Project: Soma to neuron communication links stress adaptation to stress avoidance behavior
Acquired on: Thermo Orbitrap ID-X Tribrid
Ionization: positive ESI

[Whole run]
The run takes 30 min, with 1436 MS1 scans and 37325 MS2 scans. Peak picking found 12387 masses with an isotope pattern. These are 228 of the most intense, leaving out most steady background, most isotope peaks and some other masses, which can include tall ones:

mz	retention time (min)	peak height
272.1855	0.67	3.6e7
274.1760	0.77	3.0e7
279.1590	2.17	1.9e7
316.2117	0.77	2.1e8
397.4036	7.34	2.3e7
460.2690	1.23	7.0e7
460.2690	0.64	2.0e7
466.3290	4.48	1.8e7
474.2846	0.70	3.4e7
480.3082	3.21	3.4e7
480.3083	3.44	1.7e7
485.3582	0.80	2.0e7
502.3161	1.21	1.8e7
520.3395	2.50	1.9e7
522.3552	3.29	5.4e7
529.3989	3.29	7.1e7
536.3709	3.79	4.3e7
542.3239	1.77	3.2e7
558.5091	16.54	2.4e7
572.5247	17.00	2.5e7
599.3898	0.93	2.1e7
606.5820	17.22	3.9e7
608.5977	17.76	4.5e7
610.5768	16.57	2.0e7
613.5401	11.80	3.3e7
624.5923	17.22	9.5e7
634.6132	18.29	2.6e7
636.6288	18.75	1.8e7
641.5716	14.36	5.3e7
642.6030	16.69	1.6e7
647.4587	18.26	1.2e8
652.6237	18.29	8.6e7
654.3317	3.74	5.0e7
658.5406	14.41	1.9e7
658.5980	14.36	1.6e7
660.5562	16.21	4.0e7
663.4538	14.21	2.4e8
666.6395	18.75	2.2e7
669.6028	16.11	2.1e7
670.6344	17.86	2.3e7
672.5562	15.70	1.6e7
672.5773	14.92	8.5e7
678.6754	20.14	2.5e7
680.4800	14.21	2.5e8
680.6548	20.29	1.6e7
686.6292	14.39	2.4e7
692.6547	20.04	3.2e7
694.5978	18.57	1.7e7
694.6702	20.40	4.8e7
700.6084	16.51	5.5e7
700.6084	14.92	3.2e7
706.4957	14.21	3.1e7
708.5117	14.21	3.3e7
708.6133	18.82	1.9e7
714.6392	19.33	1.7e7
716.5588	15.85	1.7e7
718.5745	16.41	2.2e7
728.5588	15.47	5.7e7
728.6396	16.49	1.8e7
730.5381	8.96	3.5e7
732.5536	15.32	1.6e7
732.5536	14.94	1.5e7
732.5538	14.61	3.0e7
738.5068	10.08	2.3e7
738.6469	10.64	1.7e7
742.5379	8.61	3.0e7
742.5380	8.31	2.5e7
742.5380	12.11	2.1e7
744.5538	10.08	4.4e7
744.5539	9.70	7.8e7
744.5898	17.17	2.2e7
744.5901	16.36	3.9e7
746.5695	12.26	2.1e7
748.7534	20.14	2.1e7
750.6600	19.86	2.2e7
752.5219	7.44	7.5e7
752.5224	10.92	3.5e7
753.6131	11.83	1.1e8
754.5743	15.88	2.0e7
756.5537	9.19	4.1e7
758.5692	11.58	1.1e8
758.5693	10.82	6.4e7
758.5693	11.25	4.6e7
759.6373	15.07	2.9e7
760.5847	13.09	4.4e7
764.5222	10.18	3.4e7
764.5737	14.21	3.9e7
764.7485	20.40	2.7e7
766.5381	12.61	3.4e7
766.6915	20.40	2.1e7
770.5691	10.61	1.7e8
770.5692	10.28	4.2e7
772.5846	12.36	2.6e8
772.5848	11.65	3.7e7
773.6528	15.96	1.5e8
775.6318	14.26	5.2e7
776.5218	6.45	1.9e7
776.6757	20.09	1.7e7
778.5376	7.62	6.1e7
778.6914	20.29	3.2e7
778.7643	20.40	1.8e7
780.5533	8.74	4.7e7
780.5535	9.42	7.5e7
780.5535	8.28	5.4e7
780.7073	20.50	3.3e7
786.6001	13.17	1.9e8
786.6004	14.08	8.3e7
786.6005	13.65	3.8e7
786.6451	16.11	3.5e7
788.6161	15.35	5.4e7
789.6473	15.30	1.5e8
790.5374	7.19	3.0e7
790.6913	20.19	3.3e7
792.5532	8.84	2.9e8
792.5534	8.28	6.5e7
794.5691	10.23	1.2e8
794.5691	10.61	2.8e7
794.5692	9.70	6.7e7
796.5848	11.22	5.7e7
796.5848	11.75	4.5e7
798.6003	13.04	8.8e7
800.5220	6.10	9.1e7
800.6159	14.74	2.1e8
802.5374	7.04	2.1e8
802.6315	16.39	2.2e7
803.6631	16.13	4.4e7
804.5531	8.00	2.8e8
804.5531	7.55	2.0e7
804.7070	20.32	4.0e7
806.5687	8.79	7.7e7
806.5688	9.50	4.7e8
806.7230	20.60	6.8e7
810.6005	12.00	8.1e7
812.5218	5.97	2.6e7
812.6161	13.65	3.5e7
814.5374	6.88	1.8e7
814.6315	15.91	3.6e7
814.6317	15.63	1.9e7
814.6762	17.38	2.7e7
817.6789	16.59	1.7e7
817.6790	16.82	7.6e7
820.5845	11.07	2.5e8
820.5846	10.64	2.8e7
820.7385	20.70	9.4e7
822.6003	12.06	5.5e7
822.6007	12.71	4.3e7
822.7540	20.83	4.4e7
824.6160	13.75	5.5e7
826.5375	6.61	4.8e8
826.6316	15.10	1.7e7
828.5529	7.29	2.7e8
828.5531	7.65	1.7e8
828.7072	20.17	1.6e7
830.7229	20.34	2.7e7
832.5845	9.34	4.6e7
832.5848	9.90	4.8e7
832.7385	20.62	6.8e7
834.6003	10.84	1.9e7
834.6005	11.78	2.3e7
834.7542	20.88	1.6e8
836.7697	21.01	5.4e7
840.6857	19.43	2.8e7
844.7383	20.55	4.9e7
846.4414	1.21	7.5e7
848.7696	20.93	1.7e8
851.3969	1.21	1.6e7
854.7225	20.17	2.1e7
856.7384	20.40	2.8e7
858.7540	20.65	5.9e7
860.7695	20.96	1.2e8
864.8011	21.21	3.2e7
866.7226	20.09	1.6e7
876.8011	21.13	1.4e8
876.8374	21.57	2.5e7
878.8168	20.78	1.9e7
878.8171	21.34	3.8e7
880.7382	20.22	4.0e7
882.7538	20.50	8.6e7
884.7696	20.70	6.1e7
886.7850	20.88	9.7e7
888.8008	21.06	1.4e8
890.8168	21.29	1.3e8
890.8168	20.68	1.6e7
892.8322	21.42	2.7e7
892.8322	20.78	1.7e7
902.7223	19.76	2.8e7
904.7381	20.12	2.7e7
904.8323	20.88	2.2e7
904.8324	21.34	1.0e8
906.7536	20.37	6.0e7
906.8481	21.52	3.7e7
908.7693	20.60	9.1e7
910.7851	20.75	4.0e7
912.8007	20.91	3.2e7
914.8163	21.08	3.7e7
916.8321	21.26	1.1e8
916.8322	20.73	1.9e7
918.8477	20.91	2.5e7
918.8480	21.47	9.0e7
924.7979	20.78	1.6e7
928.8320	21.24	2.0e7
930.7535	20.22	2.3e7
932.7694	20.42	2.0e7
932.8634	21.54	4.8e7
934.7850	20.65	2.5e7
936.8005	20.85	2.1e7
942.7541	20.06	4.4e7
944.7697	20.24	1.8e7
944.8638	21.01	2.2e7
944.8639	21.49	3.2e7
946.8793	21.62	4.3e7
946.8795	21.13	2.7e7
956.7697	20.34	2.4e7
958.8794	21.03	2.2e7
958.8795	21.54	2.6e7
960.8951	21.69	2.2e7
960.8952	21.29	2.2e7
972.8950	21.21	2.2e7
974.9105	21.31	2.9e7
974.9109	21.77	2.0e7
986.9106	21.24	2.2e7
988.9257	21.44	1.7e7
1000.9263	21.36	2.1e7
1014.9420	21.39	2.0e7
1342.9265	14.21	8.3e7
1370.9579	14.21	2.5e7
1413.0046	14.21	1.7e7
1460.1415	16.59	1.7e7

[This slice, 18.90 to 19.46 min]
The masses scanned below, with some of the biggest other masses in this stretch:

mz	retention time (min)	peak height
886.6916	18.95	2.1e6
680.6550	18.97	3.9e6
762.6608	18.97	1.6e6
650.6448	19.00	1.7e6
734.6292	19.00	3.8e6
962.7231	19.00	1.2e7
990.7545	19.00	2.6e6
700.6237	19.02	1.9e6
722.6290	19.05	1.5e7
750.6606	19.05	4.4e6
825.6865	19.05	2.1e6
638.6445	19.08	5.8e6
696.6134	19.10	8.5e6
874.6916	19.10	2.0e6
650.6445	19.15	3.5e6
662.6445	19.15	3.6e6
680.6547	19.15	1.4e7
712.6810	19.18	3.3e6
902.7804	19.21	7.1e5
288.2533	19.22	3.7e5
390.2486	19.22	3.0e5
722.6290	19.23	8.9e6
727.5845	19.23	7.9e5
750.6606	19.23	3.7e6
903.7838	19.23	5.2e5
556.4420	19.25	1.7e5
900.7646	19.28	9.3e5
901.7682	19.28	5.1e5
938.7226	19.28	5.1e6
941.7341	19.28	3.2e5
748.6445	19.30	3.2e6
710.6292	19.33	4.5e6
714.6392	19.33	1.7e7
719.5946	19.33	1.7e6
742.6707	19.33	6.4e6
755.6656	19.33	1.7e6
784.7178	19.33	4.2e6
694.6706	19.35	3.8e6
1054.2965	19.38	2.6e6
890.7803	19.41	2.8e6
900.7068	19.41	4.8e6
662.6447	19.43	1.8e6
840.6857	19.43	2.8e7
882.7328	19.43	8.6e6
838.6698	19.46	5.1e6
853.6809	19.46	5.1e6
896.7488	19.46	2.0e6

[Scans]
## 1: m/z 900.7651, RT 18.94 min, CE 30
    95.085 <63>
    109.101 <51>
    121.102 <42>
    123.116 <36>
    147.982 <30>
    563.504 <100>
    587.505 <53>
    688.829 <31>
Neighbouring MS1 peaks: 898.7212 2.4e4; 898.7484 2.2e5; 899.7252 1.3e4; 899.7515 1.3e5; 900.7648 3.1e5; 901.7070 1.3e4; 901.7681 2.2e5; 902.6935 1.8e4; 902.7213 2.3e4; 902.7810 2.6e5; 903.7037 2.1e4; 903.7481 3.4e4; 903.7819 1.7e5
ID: Best ion formula, uncertain: C56H102NO7+. Estimated probability 0.60.
Peak assignments:
95.085 C7H11+
109.101 C8H13+
123.116 C9H15+
563.504 C39H65NO+•

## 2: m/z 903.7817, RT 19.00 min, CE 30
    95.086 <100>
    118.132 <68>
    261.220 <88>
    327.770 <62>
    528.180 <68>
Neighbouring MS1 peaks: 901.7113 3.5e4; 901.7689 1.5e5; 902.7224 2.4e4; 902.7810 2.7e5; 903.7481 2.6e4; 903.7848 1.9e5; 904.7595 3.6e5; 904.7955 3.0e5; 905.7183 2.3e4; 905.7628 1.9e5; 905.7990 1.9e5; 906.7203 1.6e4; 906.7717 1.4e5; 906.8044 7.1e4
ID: Best ion formula, uncertain: C56H104NO7+. The selected precursor is its M+1 isotope peak.

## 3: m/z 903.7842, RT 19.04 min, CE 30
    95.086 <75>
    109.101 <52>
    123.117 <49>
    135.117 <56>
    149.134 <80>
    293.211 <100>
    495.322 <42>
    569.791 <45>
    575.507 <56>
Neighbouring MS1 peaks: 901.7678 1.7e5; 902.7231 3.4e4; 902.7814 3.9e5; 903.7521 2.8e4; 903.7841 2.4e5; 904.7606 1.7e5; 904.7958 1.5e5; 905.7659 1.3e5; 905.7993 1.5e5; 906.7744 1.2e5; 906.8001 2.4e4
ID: Best ion formula, uncertain: C56H104NO7+.

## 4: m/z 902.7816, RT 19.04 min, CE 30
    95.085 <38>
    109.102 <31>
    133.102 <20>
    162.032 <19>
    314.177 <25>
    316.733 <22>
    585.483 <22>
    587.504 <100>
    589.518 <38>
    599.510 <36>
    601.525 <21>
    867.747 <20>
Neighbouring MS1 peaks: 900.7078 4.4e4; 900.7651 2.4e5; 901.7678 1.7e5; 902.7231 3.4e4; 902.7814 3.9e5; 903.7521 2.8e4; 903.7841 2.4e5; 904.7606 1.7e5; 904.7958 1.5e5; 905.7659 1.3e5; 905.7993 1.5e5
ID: Composition C56H104NO7+; not identified further. Estimated probability 0.95. Likely class: Glycerolipids. A better scan would help confirm this.
Peak assignments:
95.085 C7H11+
109.102 C8H13+
133.102 C10H13+
162.032 C9H6O3+•
589.518 C38H69O4+

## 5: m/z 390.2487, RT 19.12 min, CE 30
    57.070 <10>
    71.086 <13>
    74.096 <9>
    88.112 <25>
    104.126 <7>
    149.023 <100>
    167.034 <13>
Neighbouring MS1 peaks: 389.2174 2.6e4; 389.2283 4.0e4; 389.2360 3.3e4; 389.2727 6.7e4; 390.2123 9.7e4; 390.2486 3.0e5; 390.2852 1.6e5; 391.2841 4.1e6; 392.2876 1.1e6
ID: Best ion formula, uncertain: C19H36NO7+. Another ion of the same compound would help confirm this. Estimated probability 0.71.
Peak assignments:
57.070 C4H9+
71.086 C5H11+
74.096 C4H12N+
88.112 C5H14N+
149.023 C8H5O3+
167.034 C8H7O4+

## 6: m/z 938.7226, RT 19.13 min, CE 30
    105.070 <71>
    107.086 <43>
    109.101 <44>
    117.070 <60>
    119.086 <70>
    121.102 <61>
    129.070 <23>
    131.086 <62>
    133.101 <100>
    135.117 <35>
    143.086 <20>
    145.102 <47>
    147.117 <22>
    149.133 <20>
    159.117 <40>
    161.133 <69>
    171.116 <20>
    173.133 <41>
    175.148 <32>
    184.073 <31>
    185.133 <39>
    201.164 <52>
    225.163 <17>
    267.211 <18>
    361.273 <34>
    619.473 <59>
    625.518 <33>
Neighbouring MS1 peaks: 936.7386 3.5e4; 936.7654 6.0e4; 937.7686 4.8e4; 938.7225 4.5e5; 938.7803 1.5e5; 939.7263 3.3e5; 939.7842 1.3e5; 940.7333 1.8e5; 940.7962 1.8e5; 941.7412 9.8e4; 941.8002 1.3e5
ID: Level 3: C61H92O6 | [M+NH4]+ | TG 58:13 or isomer. Compound class: triacylglycerol.
Peak assignments:
105.070 C8H9+
107.086 C8H11+
109.101 C8H13+
117.070 C9H9+
119.086 C9H11+
121.102 C9H13+
129.070 C10H9+
131.086 C10H11+
133.101 C10H13+
135.117 C10H15+
143.086 C11H11+
145.102 C11H13+
147.117 C11H15+
149.133 C11H17+
159.117 C12H15+
161.133 C12H17+
171.116 C13H15+
173.133 C13H17+
175.148 C13H19+
185.133 C14H17+
619.473 C41H63O4+

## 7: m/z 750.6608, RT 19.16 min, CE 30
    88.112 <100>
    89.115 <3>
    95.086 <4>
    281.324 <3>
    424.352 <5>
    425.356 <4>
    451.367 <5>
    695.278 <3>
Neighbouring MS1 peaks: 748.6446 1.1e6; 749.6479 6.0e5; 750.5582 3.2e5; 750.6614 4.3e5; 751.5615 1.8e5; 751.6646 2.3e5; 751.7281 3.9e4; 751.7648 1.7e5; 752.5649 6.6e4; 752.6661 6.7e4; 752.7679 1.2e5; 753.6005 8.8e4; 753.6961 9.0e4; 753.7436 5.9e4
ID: Best ion formula, uncertain: C46H88NO6+. Estimated probability 0.71.

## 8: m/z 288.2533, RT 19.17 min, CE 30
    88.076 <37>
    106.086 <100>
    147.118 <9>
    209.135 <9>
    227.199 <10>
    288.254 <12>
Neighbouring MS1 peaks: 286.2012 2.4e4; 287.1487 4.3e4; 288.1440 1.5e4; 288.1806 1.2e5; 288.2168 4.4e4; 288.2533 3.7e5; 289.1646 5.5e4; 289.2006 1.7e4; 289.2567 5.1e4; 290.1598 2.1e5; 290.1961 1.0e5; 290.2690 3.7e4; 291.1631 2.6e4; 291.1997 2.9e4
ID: [M+H]+ of C16H33NO3: Lauryl diethanolamide, CCCCCCCCCCCC(=O)N(CCO)CCO, or an isomer much like it. Estimated probability 0.98. Likely class: Fatty Acyls.
Structure candidates for C16H33NO3 [M+H]+, most likely first:
16% Lauryl diethanolamide, CCCCCCCCCCCC(=O)N(CCO)CCO
84% none of these
Peak assignments:
88.076 C4H10NO+
106.086 C4H12NO2+
227.199 C14H27O2+
288.254 C16H34NO3+ precursor

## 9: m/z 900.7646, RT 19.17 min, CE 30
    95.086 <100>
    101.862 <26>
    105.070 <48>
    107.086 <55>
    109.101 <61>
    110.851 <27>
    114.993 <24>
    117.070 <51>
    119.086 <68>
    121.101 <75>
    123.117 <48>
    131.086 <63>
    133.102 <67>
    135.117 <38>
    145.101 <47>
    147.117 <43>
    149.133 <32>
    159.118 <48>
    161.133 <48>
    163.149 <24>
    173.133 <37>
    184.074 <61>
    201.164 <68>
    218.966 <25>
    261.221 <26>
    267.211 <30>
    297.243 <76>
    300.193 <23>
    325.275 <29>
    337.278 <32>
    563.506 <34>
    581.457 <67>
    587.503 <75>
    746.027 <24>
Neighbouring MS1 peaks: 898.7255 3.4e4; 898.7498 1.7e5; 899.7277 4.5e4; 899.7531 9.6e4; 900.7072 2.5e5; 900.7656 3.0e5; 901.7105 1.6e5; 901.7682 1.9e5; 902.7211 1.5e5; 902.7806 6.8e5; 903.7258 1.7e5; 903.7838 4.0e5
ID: Low-mass fragments fit 173.133 C13H17+, 161.133 C12H17+, 147.117 C11H15+, 145.101 C11H13+, 135.117 C10H15+, 123.117 C9H15+, 121.101 C9H13+, 117.070 C9H9+, 109.101 C8H13+, 105.070 C8H9+, 95.086 C7H11+.

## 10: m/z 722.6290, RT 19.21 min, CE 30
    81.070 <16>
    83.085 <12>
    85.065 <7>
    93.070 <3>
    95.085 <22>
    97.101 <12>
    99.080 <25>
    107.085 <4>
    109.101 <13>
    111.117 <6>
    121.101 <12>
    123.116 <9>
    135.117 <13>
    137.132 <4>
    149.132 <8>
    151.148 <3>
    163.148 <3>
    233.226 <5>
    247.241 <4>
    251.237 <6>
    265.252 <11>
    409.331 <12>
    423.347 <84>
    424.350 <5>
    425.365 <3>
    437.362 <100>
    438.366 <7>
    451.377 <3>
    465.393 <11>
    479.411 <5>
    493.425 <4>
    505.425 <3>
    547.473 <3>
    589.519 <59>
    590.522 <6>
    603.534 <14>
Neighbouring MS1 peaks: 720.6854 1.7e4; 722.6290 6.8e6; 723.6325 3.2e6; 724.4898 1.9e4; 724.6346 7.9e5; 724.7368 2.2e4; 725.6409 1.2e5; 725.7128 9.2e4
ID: Level 3: TG 41:2 | C44H80O6 | [M+NH4]+. Only the total of carbons and double bonds is known.
Peak assignments:
81.070 C6H9+
83.085 C6H11+
85.065 C5H9O+
95.085 C7H11+
97.101 C7H13+
99.080 C6H11O+
109.101 C8H13+
111.117 C8H15+
121.101 C9H13+
123.116 C9H15+
135.117 C10H15+
137.132 C10H17+
149.132 C11H17+
233.226 C17H29+
251.237 C17H31O+
265.252 C18H33O+
409.331 C25H45O4+
423.347 C26H47O4+
437.362 C27H49O4+
465.393 C29H53O4+
589.519 C38H69O4+
603.534 C39H71O4+

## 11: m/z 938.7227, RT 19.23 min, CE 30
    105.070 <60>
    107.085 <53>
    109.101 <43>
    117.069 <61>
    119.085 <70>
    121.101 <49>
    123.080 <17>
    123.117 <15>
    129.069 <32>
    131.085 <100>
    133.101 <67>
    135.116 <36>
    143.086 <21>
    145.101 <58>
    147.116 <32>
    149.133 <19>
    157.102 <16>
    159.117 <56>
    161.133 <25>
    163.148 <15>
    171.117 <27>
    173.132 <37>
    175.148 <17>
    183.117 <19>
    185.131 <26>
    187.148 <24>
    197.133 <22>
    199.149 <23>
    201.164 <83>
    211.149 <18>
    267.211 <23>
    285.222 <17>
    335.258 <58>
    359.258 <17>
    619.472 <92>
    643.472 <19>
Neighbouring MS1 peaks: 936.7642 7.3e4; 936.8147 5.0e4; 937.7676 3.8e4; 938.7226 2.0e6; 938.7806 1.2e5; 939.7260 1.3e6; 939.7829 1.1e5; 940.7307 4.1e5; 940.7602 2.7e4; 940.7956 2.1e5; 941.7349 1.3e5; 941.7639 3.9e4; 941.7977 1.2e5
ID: triacylglycerol; TG 58:13; C61H92O6; [M+NH4]+.
Peak assignments:
105.070 C8H9+
107.085 C8H11+
109.101 C8H13+
117.069 C9H9+
119.085 C9H11+
121.101 C9H13+
123.080 C8H11O+
123.117 C9H15+
129.069 C10H9+
131.085 C10H11+
133.101 C10H13+
135.116 C10H15+
143.086 C11H11+
145.101 C11H13+
147.116 C11H15+
149.133 C11H17+
157.102 C12H13+
159.117 C12H15+
161.133 C12H17+
163.148 C12H19+
171.117 C13H15+
173.132 C13H17+
175.148 C13H19+
185.131 C14H17+
187.148 C14H19+
197.133 C15H17+
199.149 C15H19+
201.164 C15H21+
211.149 C16H19+
267.211 C20H27+
335.258 C21H35O3+
359.258 C23H35O3+
619.472 C41H63O4+
643.472 C43H63O4+

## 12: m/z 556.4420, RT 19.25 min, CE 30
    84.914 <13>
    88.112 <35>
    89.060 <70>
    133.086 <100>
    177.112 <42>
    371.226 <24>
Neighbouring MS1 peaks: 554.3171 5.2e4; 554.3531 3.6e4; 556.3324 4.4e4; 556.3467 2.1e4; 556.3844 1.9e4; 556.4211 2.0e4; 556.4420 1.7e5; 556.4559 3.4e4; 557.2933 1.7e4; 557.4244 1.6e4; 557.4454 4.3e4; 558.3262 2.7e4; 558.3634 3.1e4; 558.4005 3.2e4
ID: Composition C28H62NO9+; not identified further. Estimated probability 1.00. Likely class: Organooxygen compounds.
Peak assignments:
89.060 C4H9O2+
133.086 C6H13O3+
177.112 C8H17O4+

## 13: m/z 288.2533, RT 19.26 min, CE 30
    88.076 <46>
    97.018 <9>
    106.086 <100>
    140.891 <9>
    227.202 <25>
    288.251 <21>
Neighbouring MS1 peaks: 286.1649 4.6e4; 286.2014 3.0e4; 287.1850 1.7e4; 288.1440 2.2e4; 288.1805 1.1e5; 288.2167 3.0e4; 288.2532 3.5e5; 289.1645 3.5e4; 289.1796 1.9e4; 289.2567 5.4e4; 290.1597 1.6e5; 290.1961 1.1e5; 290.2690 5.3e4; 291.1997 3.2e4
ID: [M+H]+ of C16H33NO3: Lauryl diethanolamide, CCCCCCCCCCCC(=O)N(CCO)CCO, or an isomer much like it. Estimated probability 0.99. Likely class: Fatty Acyls.
Structure candidates for C16H33NO3 [M+H]+, most likely first:
16% Lauryl diethanolamide, CCCCCCCCCCCC(=O)N(CCO)CCO
84% none of these
Peak assignments:
88.076 C4H10NO+
106.086 C4H12NO2+
288.251 C16H34NO3+ precursor

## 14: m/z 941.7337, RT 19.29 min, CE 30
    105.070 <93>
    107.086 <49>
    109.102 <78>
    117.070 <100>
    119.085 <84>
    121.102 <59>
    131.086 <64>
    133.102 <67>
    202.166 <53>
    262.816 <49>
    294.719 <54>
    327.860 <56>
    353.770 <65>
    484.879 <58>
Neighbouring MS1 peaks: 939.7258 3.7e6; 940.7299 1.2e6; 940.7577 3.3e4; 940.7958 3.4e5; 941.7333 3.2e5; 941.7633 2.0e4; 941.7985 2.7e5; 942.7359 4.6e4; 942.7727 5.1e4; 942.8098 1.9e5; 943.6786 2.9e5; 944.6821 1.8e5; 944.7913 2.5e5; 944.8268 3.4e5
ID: Composition C60H97N2O6+; not identified further. Another ion of the same compound would help confirm this. Estimated probability 0.95.
Peak assignments:
105.070 C8H9+
107.086 C8H11+
109.102 C8H13+
117.070 C9H9+
119.085 C9H11+
121.102 C9H13+
131.086 C10H11+

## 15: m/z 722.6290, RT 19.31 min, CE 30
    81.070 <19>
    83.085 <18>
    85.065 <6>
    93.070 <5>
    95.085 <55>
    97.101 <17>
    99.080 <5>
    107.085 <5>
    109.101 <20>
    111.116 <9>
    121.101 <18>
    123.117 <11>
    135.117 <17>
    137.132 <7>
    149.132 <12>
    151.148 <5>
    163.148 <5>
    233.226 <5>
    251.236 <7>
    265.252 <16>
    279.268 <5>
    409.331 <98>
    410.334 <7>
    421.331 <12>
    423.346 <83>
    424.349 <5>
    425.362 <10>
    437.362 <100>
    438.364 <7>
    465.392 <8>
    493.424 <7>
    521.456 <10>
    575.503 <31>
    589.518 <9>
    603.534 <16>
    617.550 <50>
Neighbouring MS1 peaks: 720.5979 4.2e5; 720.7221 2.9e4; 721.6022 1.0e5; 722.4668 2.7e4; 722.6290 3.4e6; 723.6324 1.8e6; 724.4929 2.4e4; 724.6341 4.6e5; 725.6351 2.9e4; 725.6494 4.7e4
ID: Lipid: TG 41:2 (C44H80O6, [M+NH4]+).
Peak assignments:
81.070 C6H9+
83.085 C6H11+
85.065 C5H9O+
93.070 C7H9+
95.085 C7H11+
97.101 C7H13+
99.080 C6H11O+
107.085 C8H11+
109.101 C8H13+
111.116 C8H15+
121.101 C9H13+
123.117 C9H15+
135.117 C10H15+
137.132 C10H17+
149.132 C11H17+
151.148 C11H19+
163.148 C12H19+
233.226 C17H29+
251.236 C17H31O+
265.252 C18H33O+
279.268 C19H35O+
409.331 C25H45O4+
421.331 C26H45O4+
423.346 C26H47O4+
425.362 C26H49O4+
437.362 C27H49O4+
465.392 C29H53O4+
493.424 C31H57O4+
521.456 C33H61O4+
575.503 C37H67O4+
589.518 C38H69O4+
603.534 C39H71O4+
617.550 C40H73O4+

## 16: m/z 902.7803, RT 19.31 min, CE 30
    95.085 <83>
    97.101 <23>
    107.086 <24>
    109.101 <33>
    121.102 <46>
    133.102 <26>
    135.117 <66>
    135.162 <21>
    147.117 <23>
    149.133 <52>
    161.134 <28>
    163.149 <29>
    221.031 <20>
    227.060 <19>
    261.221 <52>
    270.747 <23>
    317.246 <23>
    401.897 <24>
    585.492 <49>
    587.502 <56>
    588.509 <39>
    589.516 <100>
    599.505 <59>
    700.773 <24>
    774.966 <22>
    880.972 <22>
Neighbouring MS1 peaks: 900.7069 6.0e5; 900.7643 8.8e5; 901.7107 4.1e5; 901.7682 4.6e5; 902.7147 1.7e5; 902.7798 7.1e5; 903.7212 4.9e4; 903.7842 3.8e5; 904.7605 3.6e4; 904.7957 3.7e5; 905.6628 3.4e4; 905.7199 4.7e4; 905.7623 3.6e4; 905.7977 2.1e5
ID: Ion C56H104NO7+, likely [M+NH4]+ of C56H100O7; structure open. Estimated probability 0.93. Likely class: Glycerolipids.
Peak assignments:
95.085 C7H11+
97.101 C7H13+
107.086 C8H11+
109.101 C8H13+
121.102 C9H13+
133.102 C10H13+
135.117 C10H15+
147.117 C11H15+
221.031 C10H7NO5+•
261.221 C18H29O+
317.246 C21H33O2+
587.502 C38H67O4+
588.509 C38H68O4+•
589.516 C38H69O4+

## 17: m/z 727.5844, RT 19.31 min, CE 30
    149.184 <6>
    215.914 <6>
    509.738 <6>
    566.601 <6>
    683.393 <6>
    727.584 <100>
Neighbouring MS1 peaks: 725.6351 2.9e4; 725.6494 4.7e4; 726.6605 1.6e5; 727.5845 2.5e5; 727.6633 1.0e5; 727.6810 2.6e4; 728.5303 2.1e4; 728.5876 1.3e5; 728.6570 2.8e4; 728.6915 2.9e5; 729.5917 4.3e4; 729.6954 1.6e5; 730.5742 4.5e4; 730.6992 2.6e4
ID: Appears at about the same time as scan 10, and together they fit one molecule, C44H80O6, as [M+NH4]+ there and [M+Na]+ here. The ion is then C44H80NaO6+.

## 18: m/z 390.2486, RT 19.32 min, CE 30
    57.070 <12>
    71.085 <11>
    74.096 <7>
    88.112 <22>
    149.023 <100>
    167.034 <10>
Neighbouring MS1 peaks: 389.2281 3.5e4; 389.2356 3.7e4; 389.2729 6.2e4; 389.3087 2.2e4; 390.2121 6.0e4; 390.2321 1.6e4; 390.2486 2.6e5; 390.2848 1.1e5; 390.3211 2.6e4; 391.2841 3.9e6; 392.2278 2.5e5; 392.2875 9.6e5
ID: Low-mass fragments fit 88.112 C5H14N+, 74.096 C4H12N+, 71.085 C5H11+, 57.070 C4H9+.

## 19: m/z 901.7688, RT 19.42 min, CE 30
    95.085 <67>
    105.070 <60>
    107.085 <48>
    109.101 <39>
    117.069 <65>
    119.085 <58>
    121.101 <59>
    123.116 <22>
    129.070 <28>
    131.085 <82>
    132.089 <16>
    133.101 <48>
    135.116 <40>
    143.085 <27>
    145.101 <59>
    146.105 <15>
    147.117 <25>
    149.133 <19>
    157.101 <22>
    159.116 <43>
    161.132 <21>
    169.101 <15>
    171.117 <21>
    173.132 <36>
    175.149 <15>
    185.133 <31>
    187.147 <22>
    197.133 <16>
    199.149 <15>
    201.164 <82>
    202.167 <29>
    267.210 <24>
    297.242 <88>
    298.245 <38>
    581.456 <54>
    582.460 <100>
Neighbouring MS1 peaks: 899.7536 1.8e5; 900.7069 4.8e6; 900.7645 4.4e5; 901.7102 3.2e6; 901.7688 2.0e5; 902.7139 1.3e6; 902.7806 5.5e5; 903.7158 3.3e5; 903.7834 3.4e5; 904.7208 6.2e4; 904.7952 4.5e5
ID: Composition C56H102NO7+; not identified further. Estimated probability 0.92. Likely class: Glycerolipids. The selected precursor is its M+1 isotope peak. The spectrum may be mixed.

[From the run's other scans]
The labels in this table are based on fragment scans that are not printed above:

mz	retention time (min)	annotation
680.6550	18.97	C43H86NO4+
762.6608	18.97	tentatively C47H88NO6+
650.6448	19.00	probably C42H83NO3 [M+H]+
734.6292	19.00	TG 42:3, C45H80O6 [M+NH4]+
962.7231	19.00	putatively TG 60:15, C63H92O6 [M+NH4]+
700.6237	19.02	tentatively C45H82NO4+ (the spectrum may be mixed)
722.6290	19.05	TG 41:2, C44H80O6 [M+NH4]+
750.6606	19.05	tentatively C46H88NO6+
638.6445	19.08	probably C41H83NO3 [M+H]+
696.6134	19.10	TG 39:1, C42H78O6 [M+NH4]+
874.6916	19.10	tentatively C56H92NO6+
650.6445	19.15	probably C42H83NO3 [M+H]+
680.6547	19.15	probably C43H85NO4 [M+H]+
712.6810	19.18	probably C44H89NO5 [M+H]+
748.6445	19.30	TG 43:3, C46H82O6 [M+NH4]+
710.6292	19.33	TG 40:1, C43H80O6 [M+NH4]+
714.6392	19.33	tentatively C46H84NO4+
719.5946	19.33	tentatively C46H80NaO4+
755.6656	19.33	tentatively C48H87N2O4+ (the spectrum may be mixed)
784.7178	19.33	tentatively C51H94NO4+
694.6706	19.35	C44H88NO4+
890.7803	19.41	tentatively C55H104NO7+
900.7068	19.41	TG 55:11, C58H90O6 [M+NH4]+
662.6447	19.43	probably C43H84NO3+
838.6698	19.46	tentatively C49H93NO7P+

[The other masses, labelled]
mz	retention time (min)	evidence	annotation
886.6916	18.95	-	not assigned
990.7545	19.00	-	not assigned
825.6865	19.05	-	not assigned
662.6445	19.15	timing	probably [M+H-H2O]+ of the molecule that gives 680.6547 (C43H85NO4)
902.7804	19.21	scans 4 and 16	probably C56H100O7 [M+NH4]+
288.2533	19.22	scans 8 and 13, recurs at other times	Lauryl diethanolamide or an isomer, C16H33NO3 [M+H]+, usually a lab contaminant (perhaps background, or a peak's tail)
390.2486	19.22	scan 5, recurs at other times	tentatively C19H36NO7+ (perhaps background, or a peak's tail)
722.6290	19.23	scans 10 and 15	TG 41:2, C44H80O6 [M+NH4]+
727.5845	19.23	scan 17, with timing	probably [M+Na]+ of the molecule that gives 722.6290 (TG 41:2)
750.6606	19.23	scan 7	tentatively C46H88NO6+
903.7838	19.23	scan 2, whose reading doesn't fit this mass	not assigned
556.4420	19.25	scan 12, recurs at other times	C28H62NO9+ (perhaps background, or a peak's tail)
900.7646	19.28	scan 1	tentatively C56H102NO7+
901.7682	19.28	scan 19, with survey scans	probably an isotope peak of 900.7646
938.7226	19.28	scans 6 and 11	TG 58:13, C61H92O6 [M+NH4]+
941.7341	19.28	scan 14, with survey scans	probably an isotope peak of 938.7226, and not the ion that its scan alone suggests
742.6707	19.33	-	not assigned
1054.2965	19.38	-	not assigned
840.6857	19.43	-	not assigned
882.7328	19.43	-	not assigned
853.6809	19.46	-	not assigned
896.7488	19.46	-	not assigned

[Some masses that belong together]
- At 19.15 min, 2 masses probably come from one molecule, C43H85NO4: 680.6547 [M+H]+ and 662.6445 [M+H-H2O]+.
- At 19.23 min, 2 masses probably come from one molecule, TG 41:2 (C44H80O6): 722.6290 [M+NH4]+ and 727.5845 [M+Na]+.